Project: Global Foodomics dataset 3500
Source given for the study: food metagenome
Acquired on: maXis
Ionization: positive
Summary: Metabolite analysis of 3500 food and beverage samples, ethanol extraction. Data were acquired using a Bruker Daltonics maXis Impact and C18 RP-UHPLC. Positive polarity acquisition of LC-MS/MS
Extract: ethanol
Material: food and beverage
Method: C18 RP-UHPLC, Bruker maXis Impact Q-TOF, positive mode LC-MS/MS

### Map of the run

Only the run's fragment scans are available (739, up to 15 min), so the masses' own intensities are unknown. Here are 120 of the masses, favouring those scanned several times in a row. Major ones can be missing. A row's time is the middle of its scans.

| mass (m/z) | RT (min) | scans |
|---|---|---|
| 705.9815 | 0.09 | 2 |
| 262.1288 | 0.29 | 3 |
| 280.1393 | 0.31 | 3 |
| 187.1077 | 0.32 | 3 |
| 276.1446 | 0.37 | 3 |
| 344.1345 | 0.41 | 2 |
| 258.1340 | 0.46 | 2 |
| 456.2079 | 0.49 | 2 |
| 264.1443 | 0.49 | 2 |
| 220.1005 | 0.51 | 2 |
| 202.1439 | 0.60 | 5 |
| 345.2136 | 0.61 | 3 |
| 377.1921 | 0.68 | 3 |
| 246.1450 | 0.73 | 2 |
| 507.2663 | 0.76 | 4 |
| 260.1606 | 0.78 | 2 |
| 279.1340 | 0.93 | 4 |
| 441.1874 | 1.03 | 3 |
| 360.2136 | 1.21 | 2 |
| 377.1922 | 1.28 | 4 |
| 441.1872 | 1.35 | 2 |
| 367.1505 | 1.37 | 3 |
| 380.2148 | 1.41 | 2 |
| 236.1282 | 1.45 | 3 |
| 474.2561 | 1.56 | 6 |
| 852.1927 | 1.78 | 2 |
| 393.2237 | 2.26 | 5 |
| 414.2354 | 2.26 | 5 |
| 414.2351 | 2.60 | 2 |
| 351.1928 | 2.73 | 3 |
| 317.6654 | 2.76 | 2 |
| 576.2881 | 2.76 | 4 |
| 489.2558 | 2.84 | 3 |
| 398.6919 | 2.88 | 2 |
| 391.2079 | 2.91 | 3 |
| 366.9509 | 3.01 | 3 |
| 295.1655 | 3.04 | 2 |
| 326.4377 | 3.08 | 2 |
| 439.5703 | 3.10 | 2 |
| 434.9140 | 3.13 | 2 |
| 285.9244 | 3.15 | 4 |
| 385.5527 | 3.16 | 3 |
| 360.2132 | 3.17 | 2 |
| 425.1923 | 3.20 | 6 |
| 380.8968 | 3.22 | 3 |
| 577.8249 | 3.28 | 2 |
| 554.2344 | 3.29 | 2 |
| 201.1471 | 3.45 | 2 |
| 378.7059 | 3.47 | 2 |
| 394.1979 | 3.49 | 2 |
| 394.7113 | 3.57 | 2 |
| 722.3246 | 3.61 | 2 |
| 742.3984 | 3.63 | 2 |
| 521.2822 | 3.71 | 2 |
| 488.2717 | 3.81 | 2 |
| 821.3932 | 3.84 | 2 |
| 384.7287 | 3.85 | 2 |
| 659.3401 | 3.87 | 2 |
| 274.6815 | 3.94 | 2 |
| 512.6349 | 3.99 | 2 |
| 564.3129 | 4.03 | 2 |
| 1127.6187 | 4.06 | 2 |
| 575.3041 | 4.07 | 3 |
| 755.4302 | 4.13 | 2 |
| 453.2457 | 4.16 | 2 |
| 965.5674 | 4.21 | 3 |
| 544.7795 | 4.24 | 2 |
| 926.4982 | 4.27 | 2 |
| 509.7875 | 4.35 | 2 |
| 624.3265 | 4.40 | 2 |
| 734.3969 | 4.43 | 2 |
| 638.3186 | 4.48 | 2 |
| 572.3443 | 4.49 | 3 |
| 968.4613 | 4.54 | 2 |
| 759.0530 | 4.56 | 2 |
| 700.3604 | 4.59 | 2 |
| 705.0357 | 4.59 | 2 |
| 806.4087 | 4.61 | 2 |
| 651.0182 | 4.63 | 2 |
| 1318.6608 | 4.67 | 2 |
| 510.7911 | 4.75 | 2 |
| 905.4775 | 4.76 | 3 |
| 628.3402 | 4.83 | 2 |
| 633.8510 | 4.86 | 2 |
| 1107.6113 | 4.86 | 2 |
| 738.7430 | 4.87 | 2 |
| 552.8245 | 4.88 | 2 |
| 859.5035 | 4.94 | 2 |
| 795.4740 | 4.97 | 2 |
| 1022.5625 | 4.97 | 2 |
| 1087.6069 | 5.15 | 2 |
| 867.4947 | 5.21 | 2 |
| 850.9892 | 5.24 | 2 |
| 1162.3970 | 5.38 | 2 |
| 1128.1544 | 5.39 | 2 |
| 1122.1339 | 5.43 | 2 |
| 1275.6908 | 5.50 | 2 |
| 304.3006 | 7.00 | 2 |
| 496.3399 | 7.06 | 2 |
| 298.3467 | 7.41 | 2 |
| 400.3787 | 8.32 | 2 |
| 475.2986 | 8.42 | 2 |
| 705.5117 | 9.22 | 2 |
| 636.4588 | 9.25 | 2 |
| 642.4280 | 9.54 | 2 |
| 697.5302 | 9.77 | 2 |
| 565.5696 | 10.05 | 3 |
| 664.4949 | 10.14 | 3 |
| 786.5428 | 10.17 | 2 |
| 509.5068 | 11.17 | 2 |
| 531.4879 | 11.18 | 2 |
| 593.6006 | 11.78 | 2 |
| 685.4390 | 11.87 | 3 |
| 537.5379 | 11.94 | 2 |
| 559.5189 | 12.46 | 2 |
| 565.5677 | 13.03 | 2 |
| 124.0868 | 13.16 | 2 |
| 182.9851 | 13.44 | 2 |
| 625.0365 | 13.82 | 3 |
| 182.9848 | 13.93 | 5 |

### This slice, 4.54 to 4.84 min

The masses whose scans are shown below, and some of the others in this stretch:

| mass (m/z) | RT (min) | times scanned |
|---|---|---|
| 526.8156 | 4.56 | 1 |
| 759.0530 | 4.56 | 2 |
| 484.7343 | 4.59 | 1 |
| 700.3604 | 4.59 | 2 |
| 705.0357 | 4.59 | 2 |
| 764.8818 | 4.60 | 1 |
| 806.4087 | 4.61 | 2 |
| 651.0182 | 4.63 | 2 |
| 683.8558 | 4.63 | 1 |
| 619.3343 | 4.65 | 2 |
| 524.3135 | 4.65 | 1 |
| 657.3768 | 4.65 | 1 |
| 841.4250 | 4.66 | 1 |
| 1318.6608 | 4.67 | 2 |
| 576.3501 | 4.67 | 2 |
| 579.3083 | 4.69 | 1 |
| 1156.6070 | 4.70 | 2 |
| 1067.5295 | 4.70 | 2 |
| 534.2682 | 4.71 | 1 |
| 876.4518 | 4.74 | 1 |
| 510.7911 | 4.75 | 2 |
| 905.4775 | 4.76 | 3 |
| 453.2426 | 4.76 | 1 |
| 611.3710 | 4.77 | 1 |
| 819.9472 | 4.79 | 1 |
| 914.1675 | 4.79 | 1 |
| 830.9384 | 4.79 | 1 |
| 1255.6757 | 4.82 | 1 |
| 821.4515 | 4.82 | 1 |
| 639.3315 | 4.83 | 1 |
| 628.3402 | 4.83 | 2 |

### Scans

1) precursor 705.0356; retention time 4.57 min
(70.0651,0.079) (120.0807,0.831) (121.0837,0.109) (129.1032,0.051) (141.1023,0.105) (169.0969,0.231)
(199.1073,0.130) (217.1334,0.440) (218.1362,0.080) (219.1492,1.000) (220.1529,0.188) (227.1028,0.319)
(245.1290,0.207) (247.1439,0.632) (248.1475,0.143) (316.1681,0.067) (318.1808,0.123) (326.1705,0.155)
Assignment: Fragments with one fitting formula: 169.0969 C8H13N2O2+, 141.1023 C7H13N2O+, 120.0807 C8H10N+, 70.0651 C4H8N+. Commonly read as 120.0807 (phenylalanine immonium), though other structures fit.

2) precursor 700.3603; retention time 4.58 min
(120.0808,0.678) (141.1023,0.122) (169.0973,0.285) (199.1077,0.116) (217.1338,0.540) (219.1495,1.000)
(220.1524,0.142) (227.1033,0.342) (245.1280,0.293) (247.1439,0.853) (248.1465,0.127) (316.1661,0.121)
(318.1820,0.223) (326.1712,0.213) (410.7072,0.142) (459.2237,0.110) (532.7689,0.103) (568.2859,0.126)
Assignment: Fragments with one fitting formula: 169.0973 C8H13N2O2+, 141.1023 C7H13N2O+, 120.0808 C8H10N+. Commonly read as 120.0808 (phenylalanine immonium), though other structures fit.

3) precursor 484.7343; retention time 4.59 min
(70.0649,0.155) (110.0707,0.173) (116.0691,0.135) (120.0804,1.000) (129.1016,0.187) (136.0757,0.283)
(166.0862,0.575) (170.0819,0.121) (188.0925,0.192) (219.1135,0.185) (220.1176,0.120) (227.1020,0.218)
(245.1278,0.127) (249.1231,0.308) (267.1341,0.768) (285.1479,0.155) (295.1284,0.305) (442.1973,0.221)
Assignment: Fragments with one fitting formula: 136.0757 C8H10NO+, 120.0804 C8H10N+, 110.0707 C5H8N3+, 70.0649 C4H8N+. Commonly read as 136.0757 (tyrosine immonium), 120.0804 (phenylalanine immonium), 110.0707 (histidine immonium), though other structures fit.

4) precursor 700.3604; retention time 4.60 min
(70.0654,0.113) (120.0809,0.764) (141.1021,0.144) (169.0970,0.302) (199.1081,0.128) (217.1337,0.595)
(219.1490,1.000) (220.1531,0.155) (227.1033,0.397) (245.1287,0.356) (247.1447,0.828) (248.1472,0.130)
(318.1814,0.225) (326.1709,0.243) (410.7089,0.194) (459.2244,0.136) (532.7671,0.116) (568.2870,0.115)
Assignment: Fragments with one fitting formula: 169.0970 C8H13N2O2+, 141.1021 C7H13N2O+, 120.0809 C8H10N+, 70.0654 C4H8N+. Commonly read as 120.0809 (phenylalanine immonium), though other structures fit.

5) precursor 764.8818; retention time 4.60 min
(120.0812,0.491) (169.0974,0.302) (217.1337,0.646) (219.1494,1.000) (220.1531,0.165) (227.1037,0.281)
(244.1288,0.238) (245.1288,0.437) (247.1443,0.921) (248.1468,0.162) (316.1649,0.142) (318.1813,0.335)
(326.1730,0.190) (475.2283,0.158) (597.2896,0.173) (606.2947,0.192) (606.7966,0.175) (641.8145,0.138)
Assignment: Fragments with one fitting formula: 169.0974 C8H13N2O2+, 120.0812 C8H10N+. Commonly read as 120.0812 (phenylalanine immonium), though other structures fit.

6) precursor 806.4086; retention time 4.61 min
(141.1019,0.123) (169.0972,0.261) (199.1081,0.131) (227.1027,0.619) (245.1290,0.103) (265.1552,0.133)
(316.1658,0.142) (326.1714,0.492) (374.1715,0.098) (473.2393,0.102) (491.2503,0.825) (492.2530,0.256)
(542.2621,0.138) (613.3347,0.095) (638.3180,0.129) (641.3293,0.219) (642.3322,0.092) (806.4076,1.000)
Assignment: Fragment formulas: 491.2503 C24H35N4O7+, 227.1027 C10H15N2O4+. Likely CC(N)C(=O)N1CCCC1C(=O)NC(Cc1ccccc1)C(=O)N1CCCC1C(=O)NC(CCC(=O)O)C(=O)NC(C(=O)NC(Cc1ccccc1)C(=O)O)C(C)C or a close isomer (C41H55N7O10, [M+H]+). Estimated probability 0.74.

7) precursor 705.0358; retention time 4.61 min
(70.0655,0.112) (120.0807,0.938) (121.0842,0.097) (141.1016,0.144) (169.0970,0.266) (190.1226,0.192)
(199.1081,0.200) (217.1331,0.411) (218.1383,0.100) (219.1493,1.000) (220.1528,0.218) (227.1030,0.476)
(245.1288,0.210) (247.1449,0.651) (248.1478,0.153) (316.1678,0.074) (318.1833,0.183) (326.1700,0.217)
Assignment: Formula C21H23BrF2N4O16 ([M+H]+), rings plus double bonds: 11. No structure assigned.

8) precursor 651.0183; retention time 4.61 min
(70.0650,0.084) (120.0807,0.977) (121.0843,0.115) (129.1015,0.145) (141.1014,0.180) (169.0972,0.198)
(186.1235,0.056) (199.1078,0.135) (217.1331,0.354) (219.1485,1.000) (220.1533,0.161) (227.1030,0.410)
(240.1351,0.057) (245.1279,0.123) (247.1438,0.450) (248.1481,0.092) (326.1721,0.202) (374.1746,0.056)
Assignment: Fragments with one fitting formula: 169.0972 C8H13N2O2+, 120.0807 C8H10N+, 70.0650 C4H8N+. Commonly read as 120.0807 (phenylalanine immonium), though other structures fit.

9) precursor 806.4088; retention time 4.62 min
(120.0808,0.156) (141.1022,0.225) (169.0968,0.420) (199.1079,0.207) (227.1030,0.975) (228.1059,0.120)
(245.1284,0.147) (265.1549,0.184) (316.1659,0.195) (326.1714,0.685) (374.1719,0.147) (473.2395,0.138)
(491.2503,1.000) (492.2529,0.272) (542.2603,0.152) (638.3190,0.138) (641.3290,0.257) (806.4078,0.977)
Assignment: Fragment formulas: 491.2503 C24H35N4O7+, 169.0968 C8H13N2O2+. Likely CC(N)C(=O)N1CCCC1C(=O)NC(Cc1ccccc1)C(=O)N1CCCC1C(=O)NC(CCC(=O)O)C(=O)NC(C(=O)NC(Cc1ccccc1)C(=O)O)C(C)C or a close isomer (C41H55N7O10, [M+H]+). Estimated probability 0.74.

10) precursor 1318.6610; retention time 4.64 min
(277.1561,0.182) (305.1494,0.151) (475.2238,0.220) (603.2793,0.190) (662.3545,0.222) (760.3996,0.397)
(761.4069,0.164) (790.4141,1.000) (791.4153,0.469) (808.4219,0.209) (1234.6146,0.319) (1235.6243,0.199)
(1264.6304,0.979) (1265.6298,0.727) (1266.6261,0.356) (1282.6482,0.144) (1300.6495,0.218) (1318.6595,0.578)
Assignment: Mass differences fit H2O to 1300.6495, 3 H2O to 1264.6304.

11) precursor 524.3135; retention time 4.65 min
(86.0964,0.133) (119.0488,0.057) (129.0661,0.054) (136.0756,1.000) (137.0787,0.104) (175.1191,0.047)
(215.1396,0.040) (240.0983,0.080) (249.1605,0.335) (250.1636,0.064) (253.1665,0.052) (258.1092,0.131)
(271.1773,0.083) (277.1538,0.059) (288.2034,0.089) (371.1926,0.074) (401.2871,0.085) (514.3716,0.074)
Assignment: Fragments with one fitting formula: 136.0756 C8H10NO+, 129.0661 C5H9N2O2+, 86.0964 C5H12N+. Commonly read as 136.0756 (tyrosine immonium), though other structures fit.

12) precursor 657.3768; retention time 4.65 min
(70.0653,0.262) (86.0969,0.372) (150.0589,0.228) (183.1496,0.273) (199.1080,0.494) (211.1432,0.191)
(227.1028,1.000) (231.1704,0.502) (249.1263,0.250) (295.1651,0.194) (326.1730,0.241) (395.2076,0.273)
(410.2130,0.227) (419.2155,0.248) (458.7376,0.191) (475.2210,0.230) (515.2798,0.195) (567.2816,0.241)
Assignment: Fragments with one fitting formula: 86.0969 C5H12N+, 70.0653 C4H8N+. Commonly read as 86.0969 (leucine or isoleucine immonium), 70.0653 (proline immonium), though other structures fit.

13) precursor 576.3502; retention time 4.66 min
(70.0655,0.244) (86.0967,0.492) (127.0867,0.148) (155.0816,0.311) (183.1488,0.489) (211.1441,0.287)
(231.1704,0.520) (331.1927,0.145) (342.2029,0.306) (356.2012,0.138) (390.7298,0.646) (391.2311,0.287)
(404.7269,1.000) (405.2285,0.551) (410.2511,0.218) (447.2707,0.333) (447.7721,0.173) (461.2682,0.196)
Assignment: Ion formula probably C28H46N7O6+. The call may need more than this one scan. Estimated probability 0.59.

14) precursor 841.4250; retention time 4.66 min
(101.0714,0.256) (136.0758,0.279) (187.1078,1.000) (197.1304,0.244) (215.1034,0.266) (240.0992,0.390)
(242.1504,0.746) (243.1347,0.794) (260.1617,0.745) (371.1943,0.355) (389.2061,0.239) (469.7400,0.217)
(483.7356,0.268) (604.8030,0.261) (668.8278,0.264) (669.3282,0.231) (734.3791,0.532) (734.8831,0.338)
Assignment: Fragments with one fitting formula: 136.0758 C8H10NO+, 101.0714 C4H9N2O+. Commonly read as 136.0758 (tyrosine immonium), though other structures fit.

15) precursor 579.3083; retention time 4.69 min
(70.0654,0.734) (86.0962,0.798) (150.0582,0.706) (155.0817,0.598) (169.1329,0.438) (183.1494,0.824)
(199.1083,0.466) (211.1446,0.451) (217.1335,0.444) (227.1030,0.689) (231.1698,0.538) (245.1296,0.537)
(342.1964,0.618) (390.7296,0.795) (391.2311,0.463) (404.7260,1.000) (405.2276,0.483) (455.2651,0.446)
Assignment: Fragments with one fitting formula: 155.0817 C7H11N2O2+, 86.0962 C5H12N+, 70.0654 C4H8N+. Commonly read as 86.0962 (leucine or isoleucine immonium), 70.0654 (proline immonium), though other structures fit.

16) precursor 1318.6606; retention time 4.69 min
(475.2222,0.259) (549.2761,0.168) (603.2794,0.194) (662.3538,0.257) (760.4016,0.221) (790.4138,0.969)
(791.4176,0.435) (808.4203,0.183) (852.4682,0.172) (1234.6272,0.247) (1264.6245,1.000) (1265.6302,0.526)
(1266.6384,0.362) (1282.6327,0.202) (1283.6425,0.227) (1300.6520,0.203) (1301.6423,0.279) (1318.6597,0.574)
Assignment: Mass differences fit H2O to 1300.6520, 3 H2O to 1264.6245.

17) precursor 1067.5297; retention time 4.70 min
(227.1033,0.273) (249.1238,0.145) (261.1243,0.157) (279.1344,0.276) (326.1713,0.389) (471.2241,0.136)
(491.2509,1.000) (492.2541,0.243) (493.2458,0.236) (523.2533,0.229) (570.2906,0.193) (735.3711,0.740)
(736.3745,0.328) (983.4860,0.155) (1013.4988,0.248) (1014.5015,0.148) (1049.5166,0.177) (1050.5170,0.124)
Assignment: Mass differences fit H2O to 1049.5166, 3 H2O to 1013.4988.

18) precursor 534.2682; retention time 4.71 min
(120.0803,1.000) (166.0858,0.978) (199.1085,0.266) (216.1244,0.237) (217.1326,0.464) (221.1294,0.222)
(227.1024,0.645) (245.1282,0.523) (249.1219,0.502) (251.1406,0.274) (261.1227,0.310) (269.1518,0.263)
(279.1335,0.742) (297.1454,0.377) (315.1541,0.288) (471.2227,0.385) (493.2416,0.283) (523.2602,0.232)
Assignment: Fragments with one fitting formula: 120.0803 C8H10N+. Commonly read as 120.0803 (phenylalanine immonium), though other structures fit.

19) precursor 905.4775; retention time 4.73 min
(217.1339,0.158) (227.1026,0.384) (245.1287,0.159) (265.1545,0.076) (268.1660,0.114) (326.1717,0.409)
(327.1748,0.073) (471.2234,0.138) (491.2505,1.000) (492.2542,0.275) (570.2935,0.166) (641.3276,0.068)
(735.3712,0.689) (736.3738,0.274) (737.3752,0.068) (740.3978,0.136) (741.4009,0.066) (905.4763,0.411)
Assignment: Likely CC(NC(=O)C(N)C(C)C)C(=O)N1CCCC1C(=O)NC(Cc1ccccc1)C(=O)N1CCCC1C(=O)NC(CCC(=O)O)C(=O)NC(C(=O)NC(Cc1ccccc1)C(=O)O)C(C)C or a close isomer (C46H64N8O11, [M+H]+). Estimated probability 0.78. Class: Carboxylic acids and derivatives.

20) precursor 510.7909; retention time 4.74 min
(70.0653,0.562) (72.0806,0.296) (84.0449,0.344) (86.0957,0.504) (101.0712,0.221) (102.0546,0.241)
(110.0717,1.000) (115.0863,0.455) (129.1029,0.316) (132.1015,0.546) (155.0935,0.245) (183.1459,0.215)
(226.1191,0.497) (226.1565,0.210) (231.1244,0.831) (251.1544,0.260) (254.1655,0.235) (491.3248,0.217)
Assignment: Fragments with one fitting formula: 129.1029 C6H13N2O+, 115.0863 C5H11N2O+, 86.0957 C5H12N+, 84.0449 C4H6NO+, 70.0653 C4H8N+. Commonly read as 86.0957 (leucine or isoleucine immonium), 84.0449 (glutamate or glutamine fragment), 70.0653 (proline immonium), though other structures fit.

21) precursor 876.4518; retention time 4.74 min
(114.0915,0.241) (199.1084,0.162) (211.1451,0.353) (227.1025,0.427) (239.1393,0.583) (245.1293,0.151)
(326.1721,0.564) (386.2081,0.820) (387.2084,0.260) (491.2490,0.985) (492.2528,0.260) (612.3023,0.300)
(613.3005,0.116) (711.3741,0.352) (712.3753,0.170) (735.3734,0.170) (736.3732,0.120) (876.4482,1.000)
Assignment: Ion formula probably C45H62N7O11+. Estimated probability 0.76.

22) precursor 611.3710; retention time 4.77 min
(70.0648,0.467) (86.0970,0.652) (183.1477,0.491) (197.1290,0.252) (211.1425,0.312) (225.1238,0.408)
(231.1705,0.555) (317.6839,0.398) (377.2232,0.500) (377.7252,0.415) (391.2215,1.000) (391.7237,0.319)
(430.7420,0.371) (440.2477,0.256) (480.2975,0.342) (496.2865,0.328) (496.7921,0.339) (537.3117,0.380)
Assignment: Fragments with one fitting formula: 86.0970 C5H12N+, 70.0648 C4H8N+. Commonly read as 86.0970 (leucine or isoleucine immonium), 70.0648 (proline immonium), though other structures fit.

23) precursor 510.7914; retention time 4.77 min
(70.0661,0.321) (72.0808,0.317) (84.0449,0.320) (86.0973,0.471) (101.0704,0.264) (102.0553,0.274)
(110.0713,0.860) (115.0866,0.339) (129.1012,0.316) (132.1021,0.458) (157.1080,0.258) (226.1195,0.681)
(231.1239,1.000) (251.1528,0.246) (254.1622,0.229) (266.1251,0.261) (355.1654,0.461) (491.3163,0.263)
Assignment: Fragments with one fitting formula: 132.1021 C6H14NO2+, 115.0866 C5H11N2O+, 110.0713 C5H8N3+, 84.0449 C4H6NO+, 72.0808 C4H10N+. Commonly read as 110.0713 (histidine immonium), 84.0449 (glutamate or glutamine fragment), though other structures fit.

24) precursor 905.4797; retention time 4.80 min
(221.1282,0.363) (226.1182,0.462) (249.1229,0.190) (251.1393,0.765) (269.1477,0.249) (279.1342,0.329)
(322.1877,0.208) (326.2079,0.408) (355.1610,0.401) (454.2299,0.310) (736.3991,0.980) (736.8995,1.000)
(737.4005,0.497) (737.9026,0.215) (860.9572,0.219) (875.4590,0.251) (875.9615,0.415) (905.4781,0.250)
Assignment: Composition C46H65N8O11+; not identified further. This scan alone may not settle the call. Estimated probability 0.91.

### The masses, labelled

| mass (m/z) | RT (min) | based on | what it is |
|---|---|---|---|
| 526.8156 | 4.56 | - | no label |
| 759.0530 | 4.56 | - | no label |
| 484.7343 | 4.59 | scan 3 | no label |
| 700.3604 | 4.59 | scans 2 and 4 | no label |
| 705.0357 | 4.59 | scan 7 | probably C21H23BrF2N4O16 [M+H]+ |
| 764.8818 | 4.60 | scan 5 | no label |
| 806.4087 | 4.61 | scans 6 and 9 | likely CC(N)C(=O)N1CCCC1C(=O)NC(Cc1ccccc1)C(=O)N1CCCC1C(=O)NC(CCC(=O)O)C(=O)NC(C(=O)NC(Cc1ccccc1)C(=O)O)C(C)C or an isomer, C41H55N7O10 [M+H]+ |
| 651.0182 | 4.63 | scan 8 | no label |
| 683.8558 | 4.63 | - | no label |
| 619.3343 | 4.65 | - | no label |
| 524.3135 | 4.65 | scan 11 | no label |
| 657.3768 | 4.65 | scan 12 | no label |
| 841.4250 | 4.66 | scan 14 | no label |
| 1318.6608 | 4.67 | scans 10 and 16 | no label |
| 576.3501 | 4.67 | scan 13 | tentatively C28H46N7O6+ |
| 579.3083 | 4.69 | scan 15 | no label |
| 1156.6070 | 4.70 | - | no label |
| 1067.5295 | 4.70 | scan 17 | no label |
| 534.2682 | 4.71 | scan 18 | no label |
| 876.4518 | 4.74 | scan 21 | tentatively C45H62N7O11+ |
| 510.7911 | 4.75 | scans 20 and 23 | no label |
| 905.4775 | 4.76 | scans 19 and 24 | likely CC(NC(=O)C(N)C(C)C)C(=O)N1CCCC1C(=O)NC(Cc1ccccc1)C(=O)N1CCCC1C(=O)NC(CCC(=O)O)C(=O)NC(C(=O)NC(Cc1ccccc1)C(=O)O)C(C)C or an isomer, C46H64N8O11 [M+H]+ |
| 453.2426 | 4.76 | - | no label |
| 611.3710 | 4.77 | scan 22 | no label |
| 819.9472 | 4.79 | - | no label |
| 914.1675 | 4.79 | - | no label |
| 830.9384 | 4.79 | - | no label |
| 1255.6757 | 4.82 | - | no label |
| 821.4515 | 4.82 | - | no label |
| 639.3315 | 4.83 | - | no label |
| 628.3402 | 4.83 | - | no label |